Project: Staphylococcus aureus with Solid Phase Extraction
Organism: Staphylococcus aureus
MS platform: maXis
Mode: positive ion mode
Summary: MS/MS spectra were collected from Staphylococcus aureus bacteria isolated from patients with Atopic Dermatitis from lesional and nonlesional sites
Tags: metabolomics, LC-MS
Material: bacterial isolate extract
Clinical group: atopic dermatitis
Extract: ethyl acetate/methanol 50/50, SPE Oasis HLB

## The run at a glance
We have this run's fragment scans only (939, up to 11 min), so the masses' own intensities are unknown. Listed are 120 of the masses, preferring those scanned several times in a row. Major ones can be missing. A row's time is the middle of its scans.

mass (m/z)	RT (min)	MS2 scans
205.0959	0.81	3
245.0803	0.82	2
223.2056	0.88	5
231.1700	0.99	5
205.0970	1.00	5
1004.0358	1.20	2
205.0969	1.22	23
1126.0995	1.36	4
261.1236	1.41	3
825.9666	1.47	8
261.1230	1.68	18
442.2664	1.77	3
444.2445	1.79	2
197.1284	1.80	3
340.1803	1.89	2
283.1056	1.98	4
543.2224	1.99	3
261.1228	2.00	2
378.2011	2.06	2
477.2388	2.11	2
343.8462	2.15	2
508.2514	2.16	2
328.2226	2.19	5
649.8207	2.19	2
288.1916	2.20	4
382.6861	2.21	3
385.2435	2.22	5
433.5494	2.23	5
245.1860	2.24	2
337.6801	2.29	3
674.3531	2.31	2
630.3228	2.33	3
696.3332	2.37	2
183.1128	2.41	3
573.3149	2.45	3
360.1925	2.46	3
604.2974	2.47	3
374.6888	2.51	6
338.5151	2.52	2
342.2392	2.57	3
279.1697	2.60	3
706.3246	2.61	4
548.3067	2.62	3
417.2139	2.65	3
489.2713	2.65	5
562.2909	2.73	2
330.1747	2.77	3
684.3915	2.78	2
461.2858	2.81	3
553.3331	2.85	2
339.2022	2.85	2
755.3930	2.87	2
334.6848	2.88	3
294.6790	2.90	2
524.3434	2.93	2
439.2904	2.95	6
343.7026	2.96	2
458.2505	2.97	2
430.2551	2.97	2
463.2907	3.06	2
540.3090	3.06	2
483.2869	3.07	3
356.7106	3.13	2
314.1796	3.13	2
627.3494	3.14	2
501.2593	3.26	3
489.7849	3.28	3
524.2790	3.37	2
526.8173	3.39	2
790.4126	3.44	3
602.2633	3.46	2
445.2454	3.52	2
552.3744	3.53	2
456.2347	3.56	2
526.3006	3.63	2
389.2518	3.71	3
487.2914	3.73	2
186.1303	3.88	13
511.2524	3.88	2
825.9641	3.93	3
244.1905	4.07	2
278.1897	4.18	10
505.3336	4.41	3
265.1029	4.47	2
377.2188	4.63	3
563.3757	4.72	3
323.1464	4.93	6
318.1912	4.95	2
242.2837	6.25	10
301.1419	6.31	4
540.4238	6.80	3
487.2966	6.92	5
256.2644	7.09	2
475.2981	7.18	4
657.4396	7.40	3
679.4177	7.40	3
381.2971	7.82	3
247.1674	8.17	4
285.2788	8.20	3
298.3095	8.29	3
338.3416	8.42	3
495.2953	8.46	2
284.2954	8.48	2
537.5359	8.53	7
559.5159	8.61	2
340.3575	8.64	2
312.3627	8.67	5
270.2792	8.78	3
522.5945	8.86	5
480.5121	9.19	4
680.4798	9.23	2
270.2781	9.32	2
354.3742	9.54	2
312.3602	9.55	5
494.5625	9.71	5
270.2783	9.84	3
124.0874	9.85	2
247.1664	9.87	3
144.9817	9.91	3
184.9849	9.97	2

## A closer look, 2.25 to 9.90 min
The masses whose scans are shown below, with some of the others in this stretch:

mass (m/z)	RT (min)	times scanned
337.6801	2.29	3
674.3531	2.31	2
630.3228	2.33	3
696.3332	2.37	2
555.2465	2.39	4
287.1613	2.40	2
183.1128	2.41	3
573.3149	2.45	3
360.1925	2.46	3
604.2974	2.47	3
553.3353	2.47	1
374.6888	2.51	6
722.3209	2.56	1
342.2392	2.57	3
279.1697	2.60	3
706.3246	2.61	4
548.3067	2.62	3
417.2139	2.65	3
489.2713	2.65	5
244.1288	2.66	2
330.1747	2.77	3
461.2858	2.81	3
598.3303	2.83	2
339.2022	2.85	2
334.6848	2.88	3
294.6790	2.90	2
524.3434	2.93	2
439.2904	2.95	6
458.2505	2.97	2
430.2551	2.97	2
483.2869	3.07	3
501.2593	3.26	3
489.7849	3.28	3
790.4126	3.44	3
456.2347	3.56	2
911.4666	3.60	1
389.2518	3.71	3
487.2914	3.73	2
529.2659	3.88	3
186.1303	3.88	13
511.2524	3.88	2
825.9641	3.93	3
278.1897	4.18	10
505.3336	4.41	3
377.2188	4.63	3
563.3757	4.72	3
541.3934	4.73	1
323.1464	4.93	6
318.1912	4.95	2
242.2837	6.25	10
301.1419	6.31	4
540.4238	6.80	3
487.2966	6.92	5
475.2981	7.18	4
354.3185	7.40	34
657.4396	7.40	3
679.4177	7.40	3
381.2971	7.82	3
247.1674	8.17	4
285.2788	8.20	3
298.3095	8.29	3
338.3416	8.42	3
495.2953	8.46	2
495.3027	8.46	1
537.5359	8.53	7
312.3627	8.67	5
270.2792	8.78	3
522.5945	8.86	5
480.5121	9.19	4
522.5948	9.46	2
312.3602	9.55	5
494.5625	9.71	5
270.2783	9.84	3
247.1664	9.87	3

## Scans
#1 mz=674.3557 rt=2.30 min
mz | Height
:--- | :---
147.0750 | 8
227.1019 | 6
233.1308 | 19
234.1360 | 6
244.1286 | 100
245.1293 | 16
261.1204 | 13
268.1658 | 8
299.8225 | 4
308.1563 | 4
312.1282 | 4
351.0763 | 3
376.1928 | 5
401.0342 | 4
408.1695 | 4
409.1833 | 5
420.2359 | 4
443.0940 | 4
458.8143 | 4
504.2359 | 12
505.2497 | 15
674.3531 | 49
Ion formula probably C32H48N7O9+. A better scan would help confirm this.
Candidates for C32H47N7O9 [M+H]+, with the chance of each: CC(N)C(=O)NC(C(=O)N1CCCC1C(=O)NC(Cc1ccc(O)cc1)C(=O)N1CCCC1C(=O)NC(CCC(N)=O)C(=O)O)C(C)C 19%; other 81%
Fragment ions: 147.0750 = C5H11N2O3+; 233.1308 = C18H17+; 505.2497 = C26H37N2O8+ (C6H11N5O lost); 674.3531 = C32H48N7O9+ precursor

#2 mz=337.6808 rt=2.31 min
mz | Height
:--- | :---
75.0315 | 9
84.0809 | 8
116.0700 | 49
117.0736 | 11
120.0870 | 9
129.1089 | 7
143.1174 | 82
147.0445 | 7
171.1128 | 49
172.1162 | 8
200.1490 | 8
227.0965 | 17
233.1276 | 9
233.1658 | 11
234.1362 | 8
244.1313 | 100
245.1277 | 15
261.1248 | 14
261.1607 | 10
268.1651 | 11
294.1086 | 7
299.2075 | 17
Small ions: 116.0700 C5H10NO2+, 84.0809 C5H10N+.

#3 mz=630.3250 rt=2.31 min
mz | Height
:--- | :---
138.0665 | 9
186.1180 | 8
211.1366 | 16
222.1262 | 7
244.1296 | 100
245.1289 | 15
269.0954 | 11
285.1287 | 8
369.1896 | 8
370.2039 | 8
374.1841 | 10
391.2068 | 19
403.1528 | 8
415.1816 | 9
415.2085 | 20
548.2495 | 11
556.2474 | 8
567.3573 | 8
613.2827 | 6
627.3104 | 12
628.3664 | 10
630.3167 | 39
Ion C30H44N7O8+, likely [M+H]+ of C30H43N7O8; structure open. A better scan would help confirm this.
Candidates for C30H43N7O8 [M+H]+, with the chance of each: NCCCCC(NC(=O)C1CCC(=O)N1)C(=O)NC(Cc1ccccc1)C(=O)N1CCCC1C(=O)NC(CCC(N)=O)C(=O)O (in silico) 21%; other 79%
Fragment ions: 138.0665 = C6H8N3O+; 222.1262 = C16H16N+; 556.2474 = C26H34N7O7+ (C4H10O lost); 630.3167 = C30H44N7O8+ precursor

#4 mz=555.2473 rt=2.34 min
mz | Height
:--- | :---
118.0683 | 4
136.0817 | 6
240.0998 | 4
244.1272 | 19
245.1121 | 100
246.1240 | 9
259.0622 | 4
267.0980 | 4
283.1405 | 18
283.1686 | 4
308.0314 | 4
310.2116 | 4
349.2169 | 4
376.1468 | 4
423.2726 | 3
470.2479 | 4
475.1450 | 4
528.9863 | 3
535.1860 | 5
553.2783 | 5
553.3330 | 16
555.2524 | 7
Ion C28H35N4O8+, likely [M+H]+ of C28H34N4O8; structure open. A better scan would help confirm this.
Candidates for C28H34N4O8 [M+H]+, with the chance of each: NC(Cc1ccccc1)C(=O)NC(Cc1ccc(O)cc1)C(=O)N1CCCC1C(=O)NC(CCC(=O)O)C(=O)O (in silico) 16%; other 84%
Fragment ions: 244.1272 = C10H18N3O4+; 245.1121 = C10H17N2O5+; 283.1686 = C19H23O2+

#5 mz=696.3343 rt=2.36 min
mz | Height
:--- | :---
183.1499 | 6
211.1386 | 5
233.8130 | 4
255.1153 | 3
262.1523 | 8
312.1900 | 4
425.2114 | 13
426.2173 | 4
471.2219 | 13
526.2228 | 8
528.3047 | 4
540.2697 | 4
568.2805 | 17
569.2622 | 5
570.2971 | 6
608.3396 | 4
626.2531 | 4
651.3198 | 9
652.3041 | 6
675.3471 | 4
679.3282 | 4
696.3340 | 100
Ion C32H47N7NaO9+, likely [M+Na]+ of C32H47N7O9; structure open. Another ion of the same compound would help confirm this.
Fragment ions: 183.1499 = C10H19N2O+; 626.2531 = C27H37N7NaO9+ (C5H10 lost); 696.3340 = C32H47N7NaO9+ precursor

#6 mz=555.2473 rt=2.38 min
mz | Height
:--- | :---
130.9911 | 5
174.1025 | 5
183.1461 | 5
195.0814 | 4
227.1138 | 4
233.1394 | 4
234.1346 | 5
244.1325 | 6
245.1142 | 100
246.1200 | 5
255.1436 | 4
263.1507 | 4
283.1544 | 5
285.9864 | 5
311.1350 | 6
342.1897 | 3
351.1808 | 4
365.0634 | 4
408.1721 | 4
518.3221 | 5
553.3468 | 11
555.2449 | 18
Ion C28H35N4O8+, likely [M+H]+ of C28H34N4O8; structure open. A better scan would help confirm this.
Candidates for C28H34N4O8 [M+H]+, with the chance of each: NC(Cc1ccccc1)C(=O)NC(Cc1ccc(O)cc1)C(=O)N1CCCC1C(=O)NC(CCC(=O)O)C(=O)O (in silico) 18%; NC(Cc1ccc(O)cc1)C(=O)NC(Cc1ccccc1)C(=O)N1CCCC1C(=O)NC(CCC(=O)O)C(=O)O (in silico) 3%; other 79%
Fragment ions: 174.1025 = C10H12N3+; 195.0814 = C14H11O+; 234.1346 = C10H20NO5+; 244.1325 = C15H18NO2+; 555.2449 = C28H35N4O8+ precursor

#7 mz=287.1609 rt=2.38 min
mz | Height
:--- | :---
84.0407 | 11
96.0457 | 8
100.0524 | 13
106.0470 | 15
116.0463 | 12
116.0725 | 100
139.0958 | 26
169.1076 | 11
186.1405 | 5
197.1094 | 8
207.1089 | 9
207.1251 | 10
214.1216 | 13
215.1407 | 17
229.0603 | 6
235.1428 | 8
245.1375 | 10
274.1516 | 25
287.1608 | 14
Ion formula probably C13H23N2O5+. A better scan would help confirm this. Much of the strong signal is not assigned to this ion.

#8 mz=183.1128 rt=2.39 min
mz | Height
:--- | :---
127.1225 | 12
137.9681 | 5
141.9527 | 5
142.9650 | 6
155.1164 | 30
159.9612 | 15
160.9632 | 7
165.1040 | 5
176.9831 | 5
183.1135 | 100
Ion formula probably C9H15N2O2+.

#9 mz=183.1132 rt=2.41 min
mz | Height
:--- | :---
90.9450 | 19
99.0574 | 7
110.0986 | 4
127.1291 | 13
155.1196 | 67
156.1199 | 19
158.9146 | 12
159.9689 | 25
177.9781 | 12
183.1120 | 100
The ion is C9H15N2O2+. A better scan would help confirm this.

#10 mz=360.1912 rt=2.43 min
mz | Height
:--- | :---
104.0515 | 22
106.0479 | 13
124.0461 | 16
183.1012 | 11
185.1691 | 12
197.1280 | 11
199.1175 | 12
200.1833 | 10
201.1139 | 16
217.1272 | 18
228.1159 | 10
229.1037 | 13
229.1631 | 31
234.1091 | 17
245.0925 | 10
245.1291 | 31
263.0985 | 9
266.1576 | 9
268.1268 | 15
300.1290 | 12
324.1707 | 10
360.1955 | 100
Losses from the precursor: 2 H2O to 324.1707. Small ions: 106.0479 C3H8NO3+.

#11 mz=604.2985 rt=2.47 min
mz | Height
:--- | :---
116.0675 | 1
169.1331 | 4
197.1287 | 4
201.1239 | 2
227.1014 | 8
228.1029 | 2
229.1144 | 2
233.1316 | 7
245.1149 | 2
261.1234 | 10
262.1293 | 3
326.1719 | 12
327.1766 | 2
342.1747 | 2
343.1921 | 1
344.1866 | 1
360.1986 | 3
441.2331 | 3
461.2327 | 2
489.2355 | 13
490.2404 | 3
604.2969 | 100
Likely beta-casochemotide-1, CC(C)C(NC(=O)C1CCCN1C(=O)C(N)Cc1ccc(O)cc1)C(=O)NC(CCC(=O)O)C(=O)N1CCCC1C(=O)O or a close isomer (C29H41N5O9, [M+H]+). Likely class: Polypeptides.
Fragment ions: 169.1331 = C9H17N2O+; 197.1287 = C10H17N2O2+; 201.1239 = C9H17N2O3+; 227.1014 = C10H15N2O4+; 229.1144 = C5H17N4O6+; 233.1316 = C18H17+; 489.2355 = C24H33N4O7+ (C5H9NO2 lost); 604.2969 = C29H42N5O9+ precursor

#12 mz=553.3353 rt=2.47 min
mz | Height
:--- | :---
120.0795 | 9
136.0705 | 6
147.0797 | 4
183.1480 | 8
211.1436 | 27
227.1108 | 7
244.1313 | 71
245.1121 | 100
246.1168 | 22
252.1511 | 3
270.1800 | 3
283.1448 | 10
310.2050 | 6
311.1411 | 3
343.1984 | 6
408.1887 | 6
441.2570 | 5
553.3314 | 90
Ion formula probably C26H45N6O7+. A better scan would help confirm this.
Candidates for C26H44N6O7 [M+H]+, with the chance of each: CC(C)CC(N)C(=O)N1CCCC1C(=O)NC(C(=O)N1CCCC1C(=O)NC(CCC(N)=O)C(=O)O)C(C)C 27%; other 73%
Fragment ions: 120.0795 = C8H10N+; 136.0705 = C3H10N3O3+; 183.1480 = C10H19N2O+; 211.1436 = C11H19N2O2+; 244.1313 = C15H18NO2+; 310.2050 = C11H28N5O5+; 408.1887 = C18H26N5O6+ (C8H19NO lost); 553.3314 = C26H45N6O7+ precursor

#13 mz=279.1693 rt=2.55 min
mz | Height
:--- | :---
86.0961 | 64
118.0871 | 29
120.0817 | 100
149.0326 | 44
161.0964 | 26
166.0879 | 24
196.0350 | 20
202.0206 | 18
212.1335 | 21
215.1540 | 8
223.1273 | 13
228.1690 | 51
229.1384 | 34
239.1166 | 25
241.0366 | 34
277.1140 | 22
Small ions: 118.0871 C5H12NO2+, 86.0961 C5H12N+.

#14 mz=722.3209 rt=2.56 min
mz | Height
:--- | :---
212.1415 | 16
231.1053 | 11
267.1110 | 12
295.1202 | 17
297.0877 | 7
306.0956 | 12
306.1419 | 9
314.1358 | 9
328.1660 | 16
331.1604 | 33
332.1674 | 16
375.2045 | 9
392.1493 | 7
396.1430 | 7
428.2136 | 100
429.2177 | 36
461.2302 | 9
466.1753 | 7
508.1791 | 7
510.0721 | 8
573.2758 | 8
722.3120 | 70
Candidate ion formulas, none certain: C32H52NO17+, score 0.32.

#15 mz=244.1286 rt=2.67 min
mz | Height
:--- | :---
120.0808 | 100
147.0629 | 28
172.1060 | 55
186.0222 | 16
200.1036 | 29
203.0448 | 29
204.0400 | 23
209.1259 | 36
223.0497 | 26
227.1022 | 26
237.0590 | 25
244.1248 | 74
Losses from the precursor: NH3 to 227.1022. Small ions: 120.0808 C8H10N+.

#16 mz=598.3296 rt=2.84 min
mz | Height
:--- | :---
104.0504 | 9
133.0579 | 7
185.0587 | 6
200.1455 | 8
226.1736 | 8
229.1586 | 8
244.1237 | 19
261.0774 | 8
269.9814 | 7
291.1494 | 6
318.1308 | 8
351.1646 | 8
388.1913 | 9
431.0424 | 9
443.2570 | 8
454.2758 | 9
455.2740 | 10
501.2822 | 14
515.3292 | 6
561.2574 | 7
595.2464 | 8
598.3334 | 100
Ion C28H45N7NaO6+, likely [M+Na]+ of C28H45N7O6; structure open. Likely class: Polypeptides. Another ion of the same compound would help confirm this.
Fragment ions: 104.0504 = C7H6N+; 185.0587 = C12H9O2+; 200.1455 = C6H19N5NaO+; 226.1736 = C7H21N7Na+; 229.1586 = C16H21O+; 598.3334 = C28H45N7NaO6+ precursor

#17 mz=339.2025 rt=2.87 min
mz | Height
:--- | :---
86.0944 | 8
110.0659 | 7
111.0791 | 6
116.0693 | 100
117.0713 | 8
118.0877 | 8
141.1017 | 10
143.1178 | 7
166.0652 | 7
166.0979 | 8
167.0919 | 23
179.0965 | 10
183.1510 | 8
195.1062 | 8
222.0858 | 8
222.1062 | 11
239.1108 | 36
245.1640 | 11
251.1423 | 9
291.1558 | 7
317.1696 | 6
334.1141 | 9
Candidate ion formulas, none certain: C16H27N4O4+, score 0.10. Small ions: 116.0693 C5H10NO2+, 86.0944 C5H12N+.

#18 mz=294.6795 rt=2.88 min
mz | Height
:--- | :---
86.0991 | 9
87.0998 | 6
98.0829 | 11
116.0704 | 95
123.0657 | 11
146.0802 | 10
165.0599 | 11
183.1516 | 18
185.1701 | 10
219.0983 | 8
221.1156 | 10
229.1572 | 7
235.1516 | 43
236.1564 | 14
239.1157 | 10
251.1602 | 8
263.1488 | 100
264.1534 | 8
No annotation.

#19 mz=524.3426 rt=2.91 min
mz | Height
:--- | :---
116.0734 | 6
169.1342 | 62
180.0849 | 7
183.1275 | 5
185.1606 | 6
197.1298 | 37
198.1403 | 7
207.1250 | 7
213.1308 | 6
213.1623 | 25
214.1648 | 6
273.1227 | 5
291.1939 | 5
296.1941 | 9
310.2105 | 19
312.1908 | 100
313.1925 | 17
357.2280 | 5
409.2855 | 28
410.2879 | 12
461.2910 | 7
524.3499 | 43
Ion C26H46N5O6+, likely [M+H]+ of C26H45N5O6; structure open.
Candidates for C26H45N5O6 [M+H]+, with the chance of each: CC(C)CC(NC(=O)C(N)C(C)C)C(=O)N1CCCC1C(=O)NC(C(=O)N1CCCC1C(=O)O)C(C)C 18%; CC(C)CC(NC(=O)C(NC(=O)C1CCCN1C(=O)C(N)C(C)C)C(C)C)C(=O)N1CCCC1C(=O)O 5%; CCC(C)C(N)C(=O)NC(C(=O)N1CCCC1C(=O)NC(C(=O)N1CCCC1C(=O)O)C(C)C)C(C)C (in silico) 5%; other 72%
Fragment ions: 169.1342 = C9H17N2O+; 180.0849 = C6H14NO5+; 213.1623 = C16H21+; 273.1227 = C15H17N2O3+; 291.1939 = C18H27O3+; 312.1908 = C15H26N3O4+; 357.2280 = C19H33O6+ (C7H13N5 lost)

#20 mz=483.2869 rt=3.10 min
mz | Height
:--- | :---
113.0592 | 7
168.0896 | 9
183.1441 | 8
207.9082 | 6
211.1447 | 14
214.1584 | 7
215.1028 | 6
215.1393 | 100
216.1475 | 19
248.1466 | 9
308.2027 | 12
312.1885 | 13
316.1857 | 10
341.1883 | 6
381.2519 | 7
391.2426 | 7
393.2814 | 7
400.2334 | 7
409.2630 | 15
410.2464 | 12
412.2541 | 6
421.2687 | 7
Candidate ion formulas, none certain: C25H43N2O5S+, score 0.08.

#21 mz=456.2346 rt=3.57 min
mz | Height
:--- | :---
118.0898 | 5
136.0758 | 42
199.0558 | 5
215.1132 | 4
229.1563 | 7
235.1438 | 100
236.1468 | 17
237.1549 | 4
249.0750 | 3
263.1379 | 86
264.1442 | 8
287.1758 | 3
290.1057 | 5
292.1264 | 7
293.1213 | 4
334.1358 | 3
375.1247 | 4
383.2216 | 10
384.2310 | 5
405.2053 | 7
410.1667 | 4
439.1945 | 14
Candidate ion formulas, none certain: C19H39NO9P+, score 0.26.

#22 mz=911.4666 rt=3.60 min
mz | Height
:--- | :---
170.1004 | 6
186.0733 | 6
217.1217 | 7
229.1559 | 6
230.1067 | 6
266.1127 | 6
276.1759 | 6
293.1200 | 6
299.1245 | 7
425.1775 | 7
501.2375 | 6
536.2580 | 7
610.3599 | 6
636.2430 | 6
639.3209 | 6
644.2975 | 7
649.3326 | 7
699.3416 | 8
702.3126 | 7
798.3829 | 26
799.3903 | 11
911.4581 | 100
Ion C46H64N8NaO10+, likely [M+Na]+ of C46H64N8O10; structure open. Likely class: Carboxylic acids and derivatives. Another ion of the same compound would help confirm this.
Fragment ions: 217.1217 = C14H17O2+; 911.4581 = C46H64N8NaO10+ precursor

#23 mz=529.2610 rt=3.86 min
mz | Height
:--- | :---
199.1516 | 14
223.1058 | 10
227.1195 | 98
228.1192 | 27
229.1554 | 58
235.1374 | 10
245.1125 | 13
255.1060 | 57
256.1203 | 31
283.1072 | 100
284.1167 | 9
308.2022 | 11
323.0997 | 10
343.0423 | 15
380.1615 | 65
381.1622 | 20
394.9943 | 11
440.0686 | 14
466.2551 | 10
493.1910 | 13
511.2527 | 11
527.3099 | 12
Ion formula probably C27H37N4O7+. Another ion of the same compound would help confirm this.
Fragment ions: 223.1058 = C11H15N2O3+; 227.1195 = C14H15N2O+; 228.1192 = C6H18N3O6+; 235.1374 = C8H19N4O4+; 245.1125 = C10H17N2O5+; 255.1060 = C10H15N4O4+; 283.1072 = C16H15N2O3+; 284.1167 = C19H14N3+; 511.2527 = C27H35N4O6+ (H2O lost)

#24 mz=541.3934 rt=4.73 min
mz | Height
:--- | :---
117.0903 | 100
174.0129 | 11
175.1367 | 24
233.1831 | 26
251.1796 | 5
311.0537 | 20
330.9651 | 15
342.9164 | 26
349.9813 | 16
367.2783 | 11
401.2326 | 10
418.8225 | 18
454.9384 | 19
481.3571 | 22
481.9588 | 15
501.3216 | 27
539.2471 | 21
Likely PPG (9), CC(O)COC(C)COC(C)COC(C)COC(C)COC(C)COC(C)COC(C)COC(C)CO (C27H56O10, [M+H]+). Much of the strong signal is not assigned to this ion.

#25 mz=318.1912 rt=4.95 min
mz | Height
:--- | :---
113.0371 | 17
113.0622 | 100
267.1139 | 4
Ion formula probably C15H28NO6+. Another ion of the same compound would help confirm this. Much of the strong signal is not assigned to this ion.

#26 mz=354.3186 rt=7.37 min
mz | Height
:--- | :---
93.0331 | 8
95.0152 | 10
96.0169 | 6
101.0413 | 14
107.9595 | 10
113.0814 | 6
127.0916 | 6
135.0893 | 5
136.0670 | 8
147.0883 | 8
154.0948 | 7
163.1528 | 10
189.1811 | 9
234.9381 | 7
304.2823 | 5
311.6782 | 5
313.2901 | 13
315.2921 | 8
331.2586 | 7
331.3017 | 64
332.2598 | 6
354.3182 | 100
Small ions: 163.1528 C6H19N4O+.

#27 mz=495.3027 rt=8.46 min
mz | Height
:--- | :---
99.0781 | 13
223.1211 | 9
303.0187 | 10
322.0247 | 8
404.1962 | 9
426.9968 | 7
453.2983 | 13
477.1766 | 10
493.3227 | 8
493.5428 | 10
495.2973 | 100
The ion is C29H45NaO3P+. Another ion of the same compound would help confirm this.

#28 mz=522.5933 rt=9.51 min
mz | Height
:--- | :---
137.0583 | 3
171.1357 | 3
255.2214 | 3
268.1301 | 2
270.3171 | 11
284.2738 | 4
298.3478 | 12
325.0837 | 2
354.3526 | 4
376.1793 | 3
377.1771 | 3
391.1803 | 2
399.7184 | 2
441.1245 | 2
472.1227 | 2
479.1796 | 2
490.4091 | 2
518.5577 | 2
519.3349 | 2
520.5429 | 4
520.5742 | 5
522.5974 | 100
Ion formula probably C36H76N+.

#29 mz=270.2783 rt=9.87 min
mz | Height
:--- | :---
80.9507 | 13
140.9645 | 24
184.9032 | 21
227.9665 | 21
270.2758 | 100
Ion formula probably C17H36NO+.

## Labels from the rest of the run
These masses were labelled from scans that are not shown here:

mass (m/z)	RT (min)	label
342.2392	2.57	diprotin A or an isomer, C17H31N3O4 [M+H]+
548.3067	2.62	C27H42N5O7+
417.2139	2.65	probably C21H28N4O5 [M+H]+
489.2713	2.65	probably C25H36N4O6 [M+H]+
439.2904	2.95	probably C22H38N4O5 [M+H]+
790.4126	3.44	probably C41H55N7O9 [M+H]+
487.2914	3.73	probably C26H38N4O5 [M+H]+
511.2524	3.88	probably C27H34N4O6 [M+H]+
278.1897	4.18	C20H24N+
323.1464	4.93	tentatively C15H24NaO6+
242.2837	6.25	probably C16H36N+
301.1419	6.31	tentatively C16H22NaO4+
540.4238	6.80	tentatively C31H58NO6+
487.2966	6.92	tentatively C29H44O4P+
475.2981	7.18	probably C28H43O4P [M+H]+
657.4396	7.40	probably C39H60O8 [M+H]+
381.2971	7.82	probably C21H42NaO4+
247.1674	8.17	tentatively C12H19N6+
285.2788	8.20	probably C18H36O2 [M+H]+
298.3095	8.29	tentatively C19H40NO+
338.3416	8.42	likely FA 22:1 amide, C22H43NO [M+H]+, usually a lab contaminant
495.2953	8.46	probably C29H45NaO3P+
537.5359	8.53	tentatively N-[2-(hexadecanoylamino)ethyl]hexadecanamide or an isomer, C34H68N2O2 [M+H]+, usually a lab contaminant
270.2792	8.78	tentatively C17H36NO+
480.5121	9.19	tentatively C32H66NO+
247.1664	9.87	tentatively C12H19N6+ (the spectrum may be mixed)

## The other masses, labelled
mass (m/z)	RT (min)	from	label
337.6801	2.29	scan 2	unlabelled
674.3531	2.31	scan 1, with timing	probably [M+H]+ of the molecule that gives 696.3332 (C32H47N7O9)
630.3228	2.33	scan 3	probably C30H43N7O8 [M+H]+
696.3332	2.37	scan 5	probably C32H47N7O9 [M+Na]+
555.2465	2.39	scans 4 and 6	probably C28H34N4O8 [M+H]+
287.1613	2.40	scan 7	tentatively C13H23N2O5+ (the spectrum may be mixed)
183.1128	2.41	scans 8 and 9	tentatively C9H15N2O2+
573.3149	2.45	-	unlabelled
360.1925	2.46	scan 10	unlabelled
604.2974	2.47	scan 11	likely beta-casochemotide-1 or an isomer, C29H41N5O9 [M+H]+
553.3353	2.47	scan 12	tentatively C26H45N6O7+
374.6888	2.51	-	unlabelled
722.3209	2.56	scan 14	unlabelled
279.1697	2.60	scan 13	unlabelled
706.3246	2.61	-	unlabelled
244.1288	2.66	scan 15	unlabelled
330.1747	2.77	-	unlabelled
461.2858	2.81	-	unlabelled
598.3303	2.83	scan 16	probably C28H45N7O6 [M+Na]+
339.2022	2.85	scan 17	unlabelled
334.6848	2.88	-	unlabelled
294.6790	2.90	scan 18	unlabelled
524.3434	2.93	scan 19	probably C26H45N5O6 [M+H]+
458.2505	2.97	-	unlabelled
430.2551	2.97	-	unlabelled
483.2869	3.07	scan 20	unlabelled
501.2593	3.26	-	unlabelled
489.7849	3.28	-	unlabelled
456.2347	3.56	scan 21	unlabelled
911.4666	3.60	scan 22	probably C46H64N8O10 [M+Na]+
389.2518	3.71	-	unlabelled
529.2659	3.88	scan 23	tentatively C27H37N4O7+
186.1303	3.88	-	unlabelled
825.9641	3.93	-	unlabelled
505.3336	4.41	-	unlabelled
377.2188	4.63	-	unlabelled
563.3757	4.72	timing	probably [M+Na]+ of the molecule that gives 541.3934 (likely PPG (9)), usually a lab contaminant
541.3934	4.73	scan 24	likely PPG (9), C27H56O10 [M+H]+ (the spectrum may be mixed), usually a lab contaminant
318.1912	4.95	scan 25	tentatively C15H28NO6+ (the spectrum may be mixed)
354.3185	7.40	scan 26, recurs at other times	unlabelled (perhaps background, or a peak's tail)
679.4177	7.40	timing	probably [M+Na]+ of the molecule that gives 657.4396 (C39H60O8)
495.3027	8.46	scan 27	probably C29H45NaO3P+
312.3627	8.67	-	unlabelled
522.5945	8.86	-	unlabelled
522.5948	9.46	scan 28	tentatively C36H76N+
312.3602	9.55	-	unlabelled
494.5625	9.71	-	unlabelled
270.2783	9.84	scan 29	tentatively C17H36NO+

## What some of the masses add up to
- At 2.37 min, 2 masses probably come from one molecule, C32H47N7O9: 696.3332 [M+Na]+ and 674.3531 [M+H]+.
- At 4.73 min, 2 masses probably come from one molecule, likely PPG (9) (C27H56O10), usually a lab contaminant: 541.3934 [M+H]+ and 563.3757 [M+Na]+.
- At 7.40 min, 2 masses probably come from one molecule, C39H60O8: 657.4396 [M+H]+ and 679.4177 [M+Na]+.